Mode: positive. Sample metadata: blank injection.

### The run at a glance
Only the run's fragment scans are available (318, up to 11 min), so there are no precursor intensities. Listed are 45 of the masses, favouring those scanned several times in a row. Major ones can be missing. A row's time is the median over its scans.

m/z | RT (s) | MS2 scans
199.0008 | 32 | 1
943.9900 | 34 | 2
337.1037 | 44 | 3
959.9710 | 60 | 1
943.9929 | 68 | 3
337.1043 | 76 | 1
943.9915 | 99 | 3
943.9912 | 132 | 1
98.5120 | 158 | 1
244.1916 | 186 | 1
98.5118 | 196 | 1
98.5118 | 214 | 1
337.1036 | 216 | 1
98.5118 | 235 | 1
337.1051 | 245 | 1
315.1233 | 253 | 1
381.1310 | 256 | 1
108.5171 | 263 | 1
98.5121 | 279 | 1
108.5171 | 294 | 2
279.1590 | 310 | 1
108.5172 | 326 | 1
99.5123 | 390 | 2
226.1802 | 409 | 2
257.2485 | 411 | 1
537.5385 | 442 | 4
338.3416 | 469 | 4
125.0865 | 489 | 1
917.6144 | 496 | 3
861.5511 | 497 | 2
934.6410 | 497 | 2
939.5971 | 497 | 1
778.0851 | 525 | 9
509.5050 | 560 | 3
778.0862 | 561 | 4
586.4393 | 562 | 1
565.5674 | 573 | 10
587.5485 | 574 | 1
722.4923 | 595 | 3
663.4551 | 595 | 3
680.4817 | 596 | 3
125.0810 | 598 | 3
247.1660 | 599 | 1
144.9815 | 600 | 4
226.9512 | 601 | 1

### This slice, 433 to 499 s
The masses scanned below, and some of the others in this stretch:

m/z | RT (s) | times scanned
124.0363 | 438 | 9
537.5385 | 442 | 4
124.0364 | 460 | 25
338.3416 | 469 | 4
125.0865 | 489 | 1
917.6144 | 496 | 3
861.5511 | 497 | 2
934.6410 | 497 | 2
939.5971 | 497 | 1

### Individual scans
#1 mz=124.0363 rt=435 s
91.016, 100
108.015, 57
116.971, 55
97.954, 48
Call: Best ion formula, uncertain: C4H7NNaO2+. This scan alone may not settle the call.

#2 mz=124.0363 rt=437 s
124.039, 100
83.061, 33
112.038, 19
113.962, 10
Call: Best ion formula, uncertain: C4H7NNaO2+. This scan alone may not settle the call.

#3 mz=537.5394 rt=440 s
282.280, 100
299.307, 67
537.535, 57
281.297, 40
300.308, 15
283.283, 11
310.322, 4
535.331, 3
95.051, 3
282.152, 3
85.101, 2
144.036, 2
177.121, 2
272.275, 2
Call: [M+H]+ of C34H68N2O2; a weak lead is N-[2-(hexadecanoylamino)ethyl]hexadecanamide, CCCCCCCCCCCCCCCC(=O)NCCNC(=O)CCCCCCCCCCCCCCC or something close to it. Class: Fatty Acyls.
Peak assignments:
- 537.535 C34H69N2O2+ (precursor)
- 299.307 C18H39N2O+
- 282.280 C18H36NO+
- 281.297 C18H37N2+

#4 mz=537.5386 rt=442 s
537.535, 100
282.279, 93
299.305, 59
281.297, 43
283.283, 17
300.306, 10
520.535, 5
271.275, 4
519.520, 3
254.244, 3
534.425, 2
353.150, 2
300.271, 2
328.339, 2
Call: [M+H]+ of C34H68N2O2; a weak lead is N-[2-(hexadecanoylamino)ethyl]hexadecanamide, CCCCCCCCCCCCCCCC(=O)NCCNC(=O)CCCCCCCCCCCCCCC or something close to it. Class: Fatty Acyls.
Peak assignments:
- 537.535 C34H69N2O2+ (precursor)
- 299.305 C18H39N2O+
- 282.279 C18H36NO+
- 281.297 C18H37N2+
- 271.275 C16H35N2O+

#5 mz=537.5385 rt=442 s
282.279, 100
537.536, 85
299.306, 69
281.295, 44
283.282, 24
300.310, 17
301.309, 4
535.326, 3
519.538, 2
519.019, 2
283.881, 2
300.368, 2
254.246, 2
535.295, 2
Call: [M+H]+ of C34H68N2O2; a weak lead is N-[2-(hexadecanoylamino)ethyl]hexadecanamide, CCCCCCCCCCCCCCCC(=O)NCCNC(=O)CCCCCCCCCCCCCCC or something close to it.
Peak assignments:
- 537.536 C34H69N2O2+ (precursor)
- 301.309 C19H41O2+
- 299.306 C18H39N2O+
- 282.279 C18H36NO+
- 281.295 C18H37N2+

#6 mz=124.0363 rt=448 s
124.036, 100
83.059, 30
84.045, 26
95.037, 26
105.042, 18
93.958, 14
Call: Best ion formula, uncertain: C4H7NNaO2+. This scan alone may not settle the call.

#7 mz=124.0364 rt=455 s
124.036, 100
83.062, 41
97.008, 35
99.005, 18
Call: Best ion formula, uncertain: C4H7NNaO2+. This scan alone may not settle the call.

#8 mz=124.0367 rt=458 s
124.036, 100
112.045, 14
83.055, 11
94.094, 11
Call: Best ion formula, uncertain: C4H7NNaO2+. This scan alone may not settle the call.

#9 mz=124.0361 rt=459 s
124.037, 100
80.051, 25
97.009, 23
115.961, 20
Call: Best ion formula, uncertain: C4H7NNaO2+. This scan alone may not settle the call.

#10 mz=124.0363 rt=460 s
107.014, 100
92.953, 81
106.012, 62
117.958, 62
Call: Best ion formula, uncertain: C4H7NNaO2+. This scan alone may not settle the call.

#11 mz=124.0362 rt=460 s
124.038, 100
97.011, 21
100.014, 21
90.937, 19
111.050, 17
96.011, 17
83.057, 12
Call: Best ion formula, uncertain: C4H7NNaO2+. This scan alone may not settle the call.

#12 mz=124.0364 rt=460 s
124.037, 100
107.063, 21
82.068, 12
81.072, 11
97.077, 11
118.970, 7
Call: Best ion formula, uncertain: C4H7NNaO2+. This scan alone may not settle the call.

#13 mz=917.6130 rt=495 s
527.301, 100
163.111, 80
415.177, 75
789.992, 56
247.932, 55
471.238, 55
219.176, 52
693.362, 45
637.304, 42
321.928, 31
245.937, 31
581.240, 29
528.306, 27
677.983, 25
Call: [M+H]+ of C56H84O10; best candidate, uncertain: CC(C)(C)c1cc(CCC(=O)OCC(CO)(COC(=O)CCc2cc(C(C)(C)C)c(O)c(C(C)(C)C)c2)COC(=O)CCc2cc(C(C)(C)C)c(O)c(C(C)(C)C)c2)cc(C(C)(C)C)c1O.
Peak assignments:
- 693.362 C40H53O10+
- 637.304 C36H45O10+
- 581.240 C32H37O10+
- 527.301 C31H43O7+
- 471.238 C27H35O7+
- 415.177 C23H27O7+
- 163.111 C11H15O+
Ranked candidates for C56H84O10 [M+H]+:
- CC(C)(C)c1cc(CCC(=O)OCC(CO)(COC(=O)CCc2cc(C(C)(C)C)c(O)c(C(C)(C)C)c2)COC(=O)CCc2cc(C(C)(C)C)c(O)c(C(C)(C)C)c2)cc(C(C)(C)C)c1O, p=0.66
- not listed, p=0.34

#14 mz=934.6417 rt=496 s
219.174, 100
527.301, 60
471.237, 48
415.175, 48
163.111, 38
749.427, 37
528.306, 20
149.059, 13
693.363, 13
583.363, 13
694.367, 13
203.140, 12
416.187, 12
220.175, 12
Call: Comes out with scan 13, and together they fit one molecule, C56H84O10, as [M+H]+ there and [M+NH4]+ here. [M+NH4]+ of C56H84O10, probably CC(C)(C)c1cc(CCC(=O)OCC(CO)(COC(=O)CCc2cc(C(C)(C)C)c(O)c(C(C)(C)C)c2)COC(=O)CCc2cc(C(C)(C)C)c(O)c(C(C)(C)C)c2)cc(C(C)(C)C)c1O.
Peak assignments:
- 749.427 C44H61O10+ loss of C12H27N
- 694.367 C40H54O10+•
- 693.363 C40H53O10+
- 583.363 C35H51O7+
- 527.301 C31H43O7+
- 471.237 C27H35O7+
- 416.187 C26H26NO4+
- 415.175 C23H27O7+
- 219.174 C15H23O+ (piece *Cc1cc(C(C)(C)C)c(O)c(C(C)(C)C)c1)
- 163.111 C11H15O+
- 149.059 C9H9O2+
Ranked candidates for C56H84O10 [M+NH4]+:
- CC(C)(C)c1cc(CCC(=O)OCC(CO)(COC(=O)CCc2cc(C(C)(C)C)c(O)c(C(C)(C)C)c2)COC(=O)CCc2cc(C(C)(C)C)c(O)c(C(C)(C)C)c2)cc(C(C)(C)C)c1O, p=0.71
- not listed, p=0.29

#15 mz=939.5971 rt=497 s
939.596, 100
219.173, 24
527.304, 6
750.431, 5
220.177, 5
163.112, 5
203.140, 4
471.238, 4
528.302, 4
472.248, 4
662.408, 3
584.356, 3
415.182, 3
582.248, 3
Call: Elutes with scan 14, and the two masses fit one molecule, C56H84O10, as [M+NH4]+ there and [M+Na]+ here. [M+Na]+ of C56H84O10, probably CC(C)(C)c1cc(CCC(=O)OCC(CO)(COC(=O)CCc2cc(C(C)(C)C)c(O)c(C(C)(C)C)c2)COC(=O)CCc2cc(C(C)(C)C)c(O)c(C(C)(C)C)c2)cc(C(C)(C)C)c1O. Another ion of the same compound would help confirm this.
Peak assignments:
- 582.248 C32H38O10+•
- 472.248 C27H36O7+•
- 203.140 C12H20NaO+
- 163.112 C11H15O+

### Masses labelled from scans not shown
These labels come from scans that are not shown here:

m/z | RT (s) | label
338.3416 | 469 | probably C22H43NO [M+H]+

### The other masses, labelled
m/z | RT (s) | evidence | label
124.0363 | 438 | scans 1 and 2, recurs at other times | tentatively C4H7NNaO2+ (perhaps background, or a peak's tail)
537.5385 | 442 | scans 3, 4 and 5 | tentatively N-[2-(hexadecanoylamino)ethyl]hexadecanamide or an isomer, C34H68N2O2 [M+H]+, usually a lab contaminant
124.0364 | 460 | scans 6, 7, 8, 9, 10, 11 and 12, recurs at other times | tentatively C4H7NNaO2+ (perhaps background, or a peak's tail)
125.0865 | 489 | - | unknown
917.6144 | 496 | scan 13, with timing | probably [M+H]+ of the molecule that gives 934.6410 (C56H84O10), usually a lab contaminant
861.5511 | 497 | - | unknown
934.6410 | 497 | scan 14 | likely CC(C)(C)c1cc(CCC(=O)OCC(CO)(COC(=O)CCc2cc(C(C)(C)C)c(O)c(C(C)(C)C)c2)COC(=O)CCc2cc(C(C)(C)C)c(O)c(C(C)(C)C)c2)cc(C(C)(C)C)c1O, C56H84O10 [M+NH4]+, usually a lab contaminant
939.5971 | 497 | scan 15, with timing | probably [M+Na]+ of the molecule that gives 934.6410 (C56H84O10), usually a lab contaminant

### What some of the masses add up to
- At 497 s, 3 masses probably come from one molecule, likely CC(C)(C)c1cc(CCC(=O)OCC(CO)(COC(=O)CCc2cc(C(C)(C)C)c(O)c(C(C)(C)C)c2)COC(=O)CCc2cc(C(C)(C)C)c(O)c(C(C)(C)C)c2)cc(C(C)(C)C)c1O (C56H84O10), usually a lab contaminant: 934.6410 [M+NH4]+, 917.6144 [M+H]+ and 939.5971 [M+Na]+.